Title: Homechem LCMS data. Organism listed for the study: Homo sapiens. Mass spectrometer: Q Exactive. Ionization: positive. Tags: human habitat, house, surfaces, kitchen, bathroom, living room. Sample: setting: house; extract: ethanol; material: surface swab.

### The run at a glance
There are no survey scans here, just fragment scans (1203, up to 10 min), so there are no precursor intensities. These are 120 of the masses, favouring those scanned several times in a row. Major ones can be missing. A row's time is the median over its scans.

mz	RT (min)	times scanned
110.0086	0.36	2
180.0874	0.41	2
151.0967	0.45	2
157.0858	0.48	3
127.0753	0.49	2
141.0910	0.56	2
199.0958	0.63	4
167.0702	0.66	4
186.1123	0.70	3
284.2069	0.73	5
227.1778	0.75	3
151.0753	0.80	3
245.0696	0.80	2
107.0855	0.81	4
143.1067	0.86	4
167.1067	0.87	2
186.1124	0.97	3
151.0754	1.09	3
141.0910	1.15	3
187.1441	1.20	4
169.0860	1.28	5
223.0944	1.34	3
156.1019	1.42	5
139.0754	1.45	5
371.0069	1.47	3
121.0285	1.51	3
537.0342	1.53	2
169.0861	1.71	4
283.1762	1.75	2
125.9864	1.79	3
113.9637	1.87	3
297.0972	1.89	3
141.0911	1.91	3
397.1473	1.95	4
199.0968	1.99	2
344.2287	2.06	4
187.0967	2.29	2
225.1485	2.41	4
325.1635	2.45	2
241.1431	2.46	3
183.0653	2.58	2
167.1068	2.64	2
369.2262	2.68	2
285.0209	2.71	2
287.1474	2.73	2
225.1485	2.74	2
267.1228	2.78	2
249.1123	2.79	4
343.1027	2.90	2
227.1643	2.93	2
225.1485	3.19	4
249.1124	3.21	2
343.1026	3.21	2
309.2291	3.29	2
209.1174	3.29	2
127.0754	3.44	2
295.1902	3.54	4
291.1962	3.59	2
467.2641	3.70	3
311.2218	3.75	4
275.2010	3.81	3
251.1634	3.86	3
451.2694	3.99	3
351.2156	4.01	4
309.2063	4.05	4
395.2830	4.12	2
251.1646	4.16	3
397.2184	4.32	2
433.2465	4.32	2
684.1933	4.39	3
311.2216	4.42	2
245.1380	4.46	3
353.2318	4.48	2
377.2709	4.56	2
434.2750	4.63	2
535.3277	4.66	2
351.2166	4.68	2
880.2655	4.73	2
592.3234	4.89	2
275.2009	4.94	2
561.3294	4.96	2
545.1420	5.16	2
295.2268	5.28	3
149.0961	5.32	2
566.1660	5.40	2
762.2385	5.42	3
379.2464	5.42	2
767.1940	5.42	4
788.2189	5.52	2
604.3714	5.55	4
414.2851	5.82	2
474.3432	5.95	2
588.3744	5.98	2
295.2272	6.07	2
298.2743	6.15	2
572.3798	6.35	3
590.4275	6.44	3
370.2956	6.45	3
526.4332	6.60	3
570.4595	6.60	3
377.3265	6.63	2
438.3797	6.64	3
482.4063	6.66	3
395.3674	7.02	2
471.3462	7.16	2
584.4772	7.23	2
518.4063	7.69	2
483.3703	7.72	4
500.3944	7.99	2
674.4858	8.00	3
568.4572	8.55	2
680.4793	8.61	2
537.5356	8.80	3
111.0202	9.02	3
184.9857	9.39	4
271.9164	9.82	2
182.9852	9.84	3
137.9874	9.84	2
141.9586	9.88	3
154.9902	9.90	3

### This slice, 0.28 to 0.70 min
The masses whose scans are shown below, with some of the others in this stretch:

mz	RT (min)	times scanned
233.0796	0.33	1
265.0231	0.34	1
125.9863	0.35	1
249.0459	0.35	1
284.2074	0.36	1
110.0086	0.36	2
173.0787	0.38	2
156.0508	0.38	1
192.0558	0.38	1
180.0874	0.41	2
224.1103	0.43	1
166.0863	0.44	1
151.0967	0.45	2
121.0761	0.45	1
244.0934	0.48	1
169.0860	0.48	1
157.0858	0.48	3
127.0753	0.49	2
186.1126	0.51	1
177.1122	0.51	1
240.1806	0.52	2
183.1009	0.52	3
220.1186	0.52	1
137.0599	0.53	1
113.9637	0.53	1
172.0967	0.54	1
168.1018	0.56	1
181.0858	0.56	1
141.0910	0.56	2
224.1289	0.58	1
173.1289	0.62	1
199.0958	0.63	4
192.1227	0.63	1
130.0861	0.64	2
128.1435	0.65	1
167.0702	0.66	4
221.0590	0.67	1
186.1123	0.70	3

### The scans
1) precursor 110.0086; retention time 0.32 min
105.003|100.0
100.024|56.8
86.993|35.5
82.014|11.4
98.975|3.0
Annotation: Likely magnesium adduct ion: MgC3H4NO2+.

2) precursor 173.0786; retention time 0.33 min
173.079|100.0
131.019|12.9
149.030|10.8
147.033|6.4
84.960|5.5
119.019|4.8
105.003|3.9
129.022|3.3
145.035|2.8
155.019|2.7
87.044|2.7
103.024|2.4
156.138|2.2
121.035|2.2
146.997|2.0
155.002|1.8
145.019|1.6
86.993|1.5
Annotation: The ion is C6H14NaO4+. Another ion of the same compound would help confirm this.

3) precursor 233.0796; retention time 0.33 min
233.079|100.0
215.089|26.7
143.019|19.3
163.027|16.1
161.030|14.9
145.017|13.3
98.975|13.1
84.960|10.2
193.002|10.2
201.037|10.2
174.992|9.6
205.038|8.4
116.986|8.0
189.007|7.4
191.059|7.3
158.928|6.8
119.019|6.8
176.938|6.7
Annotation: No annotation.

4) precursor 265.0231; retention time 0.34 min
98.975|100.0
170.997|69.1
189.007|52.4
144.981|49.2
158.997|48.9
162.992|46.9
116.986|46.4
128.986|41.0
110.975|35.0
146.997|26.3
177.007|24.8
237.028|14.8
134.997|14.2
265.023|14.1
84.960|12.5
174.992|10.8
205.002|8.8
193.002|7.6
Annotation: Likely calcium adduct ion: CaC7H13O8+.

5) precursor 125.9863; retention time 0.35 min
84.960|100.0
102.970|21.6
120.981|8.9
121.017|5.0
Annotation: Reads as inorganic or metal-containing ion.

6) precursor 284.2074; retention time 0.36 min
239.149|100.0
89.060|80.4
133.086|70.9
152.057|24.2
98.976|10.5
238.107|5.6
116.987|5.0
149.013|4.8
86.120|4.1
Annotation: Best ion formula, uncertain: C12H30NO6+.
Structure candidates for C12H26O6 [M+NH4]+, most likely first:
- 3,6,9,12,15-Pentaoxaheptadecan-1-ol, CCOCCOCCOCCOCCOCCO (26%)
- other (74%)
Peaks:
- 89.060 = C4H9O2+
- 133.086 = C6H13O3+
- 239.149 = C10H23O6+ (loss of C2H7N)

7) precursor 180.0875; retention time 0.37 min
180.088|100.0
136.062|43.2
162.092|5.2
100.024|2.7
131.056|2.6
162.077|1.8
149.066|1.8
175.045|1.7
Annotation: Best ion formula, uncertain: C7H10N5O+.
Structure candidates for C7H9N5O [M+H]+, most likely first:
- 2-(6-aminopurin-9-yl)ethanol, Nc1ncnc2c1ncn2CCO (29%)
- 2-(6-imino-7H-purin-1-yl)ethanol, N=c1c2[nH]cnc2ncn1CCO (11%)
- other (60%)
Peaks:
- 136.062 = C5H6N5+ (loss of C2H4O)
- 162.077 = C7H8N5+ (loss of H2O)
- 180.088 = C7H10N5O+ (precursor)

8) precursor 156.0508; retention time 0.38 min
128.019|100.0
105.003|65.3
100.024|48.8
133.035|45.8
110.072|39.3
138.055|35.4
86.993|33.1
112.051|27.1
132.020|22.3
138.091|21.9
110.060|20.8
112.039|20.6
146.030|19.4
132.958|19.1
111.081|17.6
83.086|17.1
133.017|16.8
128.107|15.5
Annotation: Losses from the precursor: C2H4 to 128.019. Fragments with one fitting formula: 112.051 C4H6N3O+.

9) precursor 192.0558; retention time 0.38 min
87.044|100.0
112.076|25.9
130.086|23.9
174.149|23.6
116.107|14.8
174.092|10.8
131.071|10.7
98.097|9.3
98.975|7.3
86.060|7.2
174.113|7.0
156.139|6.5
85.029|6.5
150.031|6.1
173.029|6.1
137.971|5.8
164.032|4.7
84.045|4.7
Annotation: Fragments with one fitting formula: 131.071 C6H11O3+, 130.086 C6H12NO2+, 112.076 C6H10NO+.

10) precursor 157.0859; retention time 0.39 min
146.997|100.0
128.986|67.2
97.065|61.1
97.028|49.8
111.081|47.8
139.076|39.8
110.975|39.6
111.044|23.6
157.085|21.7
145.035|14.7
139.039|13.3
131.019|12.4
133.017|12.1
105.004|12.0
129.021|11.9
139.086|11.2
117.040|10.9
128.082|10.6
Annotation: The ion is C8H13O3+. A better scan would help confirm this.

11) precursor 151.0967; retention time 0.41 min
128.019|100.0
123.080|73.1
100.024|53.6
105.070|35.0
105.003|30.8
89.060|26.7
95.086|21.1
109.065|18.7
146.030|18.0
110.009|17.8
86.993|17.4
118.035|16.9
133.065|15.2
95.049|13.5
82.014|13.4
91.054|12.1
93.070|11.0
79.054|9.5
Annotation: Best ion formula, uncertain: C6H15O4+. Some main peaks are unassigned, so the spectrum may be mixed.

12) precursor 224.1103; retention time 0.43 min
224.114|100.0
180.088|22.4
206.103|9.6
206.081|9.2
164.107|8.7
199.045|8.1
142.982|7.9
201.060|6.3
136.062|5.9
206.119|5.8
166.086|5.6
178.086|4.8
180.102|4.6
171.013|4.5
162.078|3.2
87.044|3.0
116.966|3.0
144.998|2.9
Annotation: Fragments with one fitting formula: 164.107 C10H14NO+.

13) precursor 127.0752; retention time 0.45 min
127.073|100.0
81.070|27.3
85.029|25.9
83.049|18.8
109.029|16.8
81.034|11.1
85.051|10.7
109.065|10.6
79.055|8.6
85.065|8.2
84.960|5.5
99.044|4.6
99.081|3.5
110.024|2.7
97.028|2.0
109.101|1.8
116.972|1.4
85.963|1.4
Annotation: Tentative formulas, best first: C7H11O2+, score 0.85. Assuming C7H11O2+: peaks explained: 109.065 C7H9O+, 99.081 C6H11O+, 99.044 C5H7O2+, 97.028 C5H5O2+, 85.065 C5H9O+, 85.029 C4H5O2+, 83.049 C5H7O+, 81.070 C6H9+, 81.034 C5H5O+, 79.055 C6H7+. Losses from the precursor: H2O to 109.065, C3H6 to 85.029, CH2O2 to 81.070, C2H6O to 81.034.

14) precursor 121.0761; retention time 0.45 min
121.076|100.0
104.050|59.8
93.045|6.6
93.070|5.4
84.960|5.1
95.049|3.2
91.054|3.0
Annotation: The ion is C7H9N2+. Likely class: Benzene and substituted derivatives.
Peaks:
- 93.045 = C5H5N2+ (loss of C2H4)
- 104.050 = C7H6N+ (loss of NH3)
- 121.076 = C7H9N2+ (precursor)

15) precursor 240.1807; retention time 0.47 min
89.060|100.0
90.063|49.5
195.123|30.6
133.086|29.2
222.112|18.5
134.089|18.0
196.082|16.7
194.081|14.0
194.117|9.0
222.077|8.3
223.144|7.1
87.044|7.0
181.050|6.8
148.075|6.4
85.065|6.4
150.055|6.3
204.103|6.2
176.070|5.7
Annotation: Ion C10H26NO5+, likely [M+NH4]+ of C10H22O5; structure open.

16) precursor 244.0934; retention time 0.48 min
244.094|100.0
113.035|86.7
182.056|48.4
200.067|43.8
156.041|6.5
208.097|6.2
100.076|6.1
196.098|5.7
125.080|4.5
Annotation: Best ion formula, uncertain: C9H14N3O5+. A better scan would help confirm this.
Peaks:
- 100.076 = C5H10NO+ (loss of C4H4N2O4)
- 113.035 = C4H5N2O2+ (loss of C5H9NO3)
- 156.041 = C5H6N3O3+ (loss of C4H8O2)
- 182.056 = C7H8N3O3+ (loss of C2H6O2)
- 200.067 = C7H10N3O4+ (loss of C2H4O)
- 244.094 = C9H14N3O5+ (precursor)

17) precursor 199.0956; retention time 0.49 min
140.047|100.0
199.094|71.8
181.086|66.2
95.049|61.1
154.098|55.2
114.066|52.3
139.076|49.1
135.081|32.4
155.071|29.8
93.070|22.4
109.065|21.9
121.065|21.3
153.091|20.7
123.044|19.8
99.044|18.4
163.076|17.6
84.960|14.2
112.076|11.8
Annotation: Losses from the precursor: H2O to 181.086, CH2O2 to 153.091, C2H4O2 to 139.076, CH2O2 + H2O to 135.081. Fragments with one fitting formula: 155.071 C8H11O3+, 154.098 C7H12N3O+, 135.081 C9H11O+, 123.044 C7H7O2+, 121.065 C8H9O+, 114.066 C4H8N3O+, 109.065 C7H9O+, 99.044 C5H7O2+, 95.049 C6H7O+, 93.070 C7H9+.

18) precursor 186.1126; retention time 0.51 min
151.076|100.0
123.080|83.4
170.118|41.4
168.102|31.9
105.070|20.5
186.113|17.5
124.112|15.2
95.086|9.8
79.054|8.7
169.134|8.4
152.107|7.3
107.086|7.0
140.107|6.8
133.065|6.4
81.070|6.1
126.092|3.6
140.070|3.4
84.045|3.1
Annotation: The ion is C9H16NO3+.
Peaks:
- 79.054 = C6H7+ (loss of C3H9NO3)
- 81.070 = C6H9+ (loss of C3H7NO3)
- 95.086 = C7H11+ (loss of C2H5NO3)
- 105.070 = C8H9+
- 107.086 = C8H11+ (loss of CH5NO3)
- 123.080 = C8H11O+ (loss of CH5NO2)
- 124.112 = C8H14N+ (loss of CH2O3)
- 133.065 = C9H9O+ (loss of 2 H2O + NH3)
- 140.107 = C8H14NO+ (loss of CH2O2)
- 151.076 = C9H11O2+ (loss of H2O + NH3)
- 168.102 = C9H14NO2+ (loss of H2O)
- 186.113 = C9H16NO3+ (precursor)

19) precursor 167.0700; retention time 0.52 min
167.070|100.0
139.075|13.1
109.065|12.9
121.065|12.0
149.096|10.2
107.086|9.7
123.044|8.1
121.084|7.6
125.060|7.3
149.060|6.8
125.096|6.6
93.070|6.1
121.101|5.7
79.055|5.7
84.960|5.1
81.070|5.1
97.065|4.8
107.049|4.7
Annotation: Ion C9H11O3+, likely [M+H]+ of C9H10O3; structure open.
Peaks:
- 79.055 = C6H7+ (loss of C3H4O3)
- 81.070 = C6H9+ (loss of C3H2O3)
- 93.070 = C7H9+ (loss of C2H2O3)
- 97.065 = C6H9O+ (loss of C3H2O2)
- 107.049 = C7H7O+ (loss of C2H4O2)
- 109.065 = C7H9O+ (loss of C2H2O2)
- 121.065 = C8H9O+ (loss of CH2O2)
- 123.044 = C7H7O2+ (loss of C2H4O)
- 125.060 = C7H9O2+ (loss of C2H2O)
- 139.075 = C8H11O2+ (loss of CO)
- 149.060 = C9H9O2+ (loss of H2O)
- 167.070 = C9H11O3+ (precursor)

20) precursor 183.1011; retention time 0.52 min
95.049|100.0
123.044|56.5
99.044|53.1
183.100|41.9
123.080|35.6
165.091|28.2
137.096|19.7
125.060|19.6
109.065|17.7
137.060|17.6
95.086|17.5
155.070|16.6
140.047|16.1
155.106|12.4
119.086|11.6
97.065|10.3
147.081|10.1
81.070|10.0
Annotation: Ion C10H15O3+, likely [M+H]+ of C10H14O3; structure open.
Peaks:
- 81.070 = C6H9+ (loss of C4H6O3)
- 95.049 = C6H7O+ (loss of C4H8O2)
- 95.086 = C7H11+ (loss of C3H4O3)
- 97.065 = C6H9O+ (loss of C4H6O2)
- 99.044 = C5H7O2+ (loss of C5H8O)
- 109.065 = C7H9O+ (loss of C3H6O2)
- 119.086 = C9H11+ (loss of CH2O2 + H2O)
- 123.044 = C7H7O2+ (loss of C3H8O)
- 123.080 = C8H11O+ (loss of C2H4O2)
- 125.060 = C7H9O2+ (loss of C3H6O)
- 137.060 = C8H9O2+ (loss of C2H6O)
- 137.096 = C9H13O+ (loss of CH2O2)
- 140.047 = C7H8O3+•
- 147.081 = C10H11O+ (loss of 2 H2O)
- 155.070 = C8H11O3+ (loss of C2H4)
- 155.106 = C9H15O2+ (loss of CO)
- 165.091 = C10H13O2+ (loss of H2O)
- 183.100 = C10H15O3+ (precursor)

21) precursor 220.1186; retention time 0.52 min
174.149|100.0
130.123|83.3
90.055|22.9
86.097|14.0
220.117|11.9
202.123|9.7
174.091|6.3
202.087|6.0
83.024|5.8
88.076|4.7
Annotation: The ion is C9H18NO5+.
Peaks:
- 86.097 = C5H12N+ (loss of C4H6O5)
- 88.076 = C4H10NO+ (loss of C5H8O4)
- 90.055 = C3H8NO2+ (loss of C6H10O3)
- 130.123 = C7H16NO+ (loss of C2H2O4)
- 220.117 = C9H18NO5+ (precursor)

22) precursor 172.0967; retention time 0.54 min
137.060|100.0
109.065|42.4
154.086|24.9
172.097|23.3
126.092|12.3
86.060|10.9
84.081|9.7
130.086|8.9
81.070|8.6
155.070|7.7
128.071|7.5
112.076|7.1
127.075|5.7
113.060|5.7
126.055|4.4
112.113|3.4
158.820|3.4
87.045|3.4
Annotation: The ion is C8H14NO3+.
Peaks:
- 81.070 = C6H9+ (loss of C2H5NO3)
- 109.065 = C7H9O+ (loss of CH5NO2)
- 113.060 = C6H9O2+ (loss of C2H5NO)
- 127.075 = C7H11O2+ (loss of CH3NO)
- 137.060 = C8H9O2+ (loss of H2O + NH3)
- 154.086 = C8H12NO2+ (loss of H2O)
- 155.070 = C8H11O3+ (loss of NH3)
- 172.097 = C8H14NO3+ (precursor)

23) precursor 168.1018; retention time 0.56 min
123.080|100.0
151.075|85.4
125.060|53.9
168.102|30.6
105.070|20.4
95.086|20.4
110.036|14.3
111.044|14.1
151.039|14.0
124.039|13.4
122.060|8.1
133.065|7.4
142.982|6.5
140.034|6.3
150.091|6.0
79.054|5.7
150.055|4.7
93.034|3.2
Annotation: The ion is C9H14NO2+.
Peaks:
- 79.054 = C6H7+ (loss of C3H7NO2)
- 95.086 = C7H11+ (loss of C2H3NO2)
- 105.070 = C8H9+ (loss of CH5NO2)
- 110.036 = C6H6O2+•
- 111.044 = C6H7O2+ (loss of C3H7N)
- 122.060 = C7H8NO+ (loss of C2H6O)
- 123.080 = C8H11O+ (loss of CH3NO)
- 124.039 = C6H6NO2+ (loss of C3H8)
- 125.060 = C7H9O2+ (loss of C2H5N)
- 133.065 = C9H9O+ (loss of H2O + NH3)
- 150.091 = C9H12NO+ (loss of H2O)
- 151.075 = C9H11O2+ (loss of NH3)
- 168.102 = C9H14NO2+ (precursor)

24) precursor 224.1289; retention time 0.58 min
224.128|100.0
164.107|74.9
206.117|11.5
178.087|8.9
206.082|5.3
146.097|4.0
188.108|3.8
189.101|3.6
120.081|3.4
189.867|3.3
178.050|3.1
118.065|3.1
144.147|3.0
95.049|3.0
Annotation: The ion is C12H18NO3+.
Peaks:
- 118.065 = C8H8N+ (loss of C4H10O3)
- 120.081 = C8H10N+ (loss of C4H8O3)
- 146.097 = C10H12N+ (loss of C2H6O3)
- 164.107 = C10H14NO+ (loss of C2H4O2)
- 178.087 = C10H12NO2+ (loss of C2H6O)
- 188.108 = C12H14NO+ (loss of 2 H2O)
- 206.117 = C12H16NO2+ (loss of H2O)
- 224.128 = C12H18NO3+ (precursor)

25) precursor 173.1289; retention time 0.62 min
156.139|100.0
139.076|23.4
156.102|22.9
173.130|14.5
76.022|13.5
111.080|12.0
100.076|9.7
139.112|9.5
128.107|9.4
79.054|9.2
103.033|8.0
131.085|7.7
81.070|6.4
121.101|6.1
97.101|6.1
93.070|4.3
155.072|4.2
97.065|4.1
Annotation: Best ion formula, uncertain: C8H17N2O2+. A better scan would help confirm this.

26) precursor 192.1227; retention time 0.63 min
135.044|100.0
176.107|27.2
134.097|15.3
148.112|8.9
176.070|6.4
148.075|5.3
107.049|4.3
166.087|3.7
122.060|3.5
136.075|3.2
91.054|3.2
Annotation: Best ion formula, uncertain: C8H18NO4+. A better scan would help confirm this. Some main peaks are unassigned, so the spectrum may be mixed.

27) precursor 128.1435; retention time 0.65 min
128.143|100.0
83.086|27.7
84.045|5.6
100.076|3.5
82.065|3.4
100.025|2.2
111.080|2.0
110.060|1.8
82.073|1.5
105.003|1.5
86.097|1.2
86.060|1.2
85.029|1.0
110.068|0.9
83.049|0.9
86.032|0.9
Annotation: The ion is C8H18N+. Likely class: Organonitrogen compounds.
Peaks:
- 83.086 = C6H11+ (loss of C2H7N)
- 86.097 = C5H12N+ (loss of C3H6)
- 128.143 = C8H18N+ (precursor)

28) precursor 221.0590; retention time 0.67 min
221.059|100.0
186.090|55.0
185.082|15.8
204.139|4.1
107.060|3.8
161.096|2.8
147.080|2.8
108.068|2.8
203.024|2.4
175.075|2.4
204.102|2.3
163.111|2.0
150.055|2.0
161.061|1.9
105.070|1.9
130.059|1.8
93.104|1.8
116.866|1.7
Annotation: Ion C10H10ClN4+, likely [M+H]+ of C10H9ClN4; structure open.
Peaks:
- 107.060 = C6H7N2+ (loss of C4H3ClN2)
- 185.082 = C10H9N4+ (loss of HCl)
- 186.090 = C10H10N4+•
- 221.059 = C10H10ClN4+ (precursor)

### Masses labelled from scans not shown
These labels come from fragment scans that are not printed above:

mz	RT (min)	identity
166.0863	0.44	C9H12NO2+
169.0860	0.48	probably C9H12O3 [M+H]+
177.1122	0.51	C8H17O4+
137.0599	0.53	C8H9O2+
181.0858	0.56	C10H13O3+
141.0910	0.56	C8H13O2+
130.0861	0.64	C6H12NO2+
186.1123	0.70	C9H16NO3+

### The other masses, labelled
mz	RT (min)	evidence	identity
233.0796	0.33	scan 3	no label
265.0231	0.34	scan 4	probably a calcium adduct ion
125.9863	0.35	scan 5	probably an inorganic or metal-containing ion
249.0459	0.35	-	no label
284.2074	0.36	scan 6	tentatively C12H30NO6+
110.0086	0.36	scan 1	probably a magnesium adduct ion
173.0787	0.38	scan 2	probably C6H14NaO4+
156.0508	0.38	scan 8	no label
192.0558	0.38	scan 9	no label
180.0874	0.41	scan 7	tentatively C7H10N5O+
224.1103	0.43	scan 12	no label
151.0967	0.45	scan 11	tentatively C6H15O4+ (the spectrum may be mixed)
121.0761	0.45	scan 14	C7H9N2+
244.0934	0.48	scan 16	tentatively C9H14N3O5+
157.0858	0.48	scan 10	probably C8H13O3+
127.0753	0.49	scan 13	no label
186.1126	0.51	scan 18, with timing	probably [M+NH4]+ of the molecule that gives 169.0860 (C9H12O3)
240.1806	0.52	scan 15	probably C10H22O5 [M+NH4]+
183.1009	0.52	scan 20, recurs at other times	probably C10H14O3 [M+H]+ (perhaps background, or a peak's tail)
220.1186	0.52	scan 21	C9H18NO5+
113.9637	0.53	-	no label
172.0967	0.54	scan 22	C8H14NO3+
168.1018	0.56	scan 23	C9H14NO2+
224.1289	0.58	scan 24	C12H18NO3+
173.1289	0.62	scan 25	tentatively C8H17N2O2+
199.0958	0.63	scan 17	no label
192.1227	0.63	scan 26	tentatively C8H18NO4+ (the spectrum may be mixed)
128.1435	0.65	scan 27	C8H18N+
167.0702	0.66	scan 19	probably C9H10O3 [M+H]+
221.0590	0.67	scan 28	probably C10H9ClN4 [M+H]+

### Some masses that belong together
- At 0.48 min, 2 masses probably come from one molecule, C9H12O3: 169.0860 [M+H]+ and 186.1126 [M+NH4]+.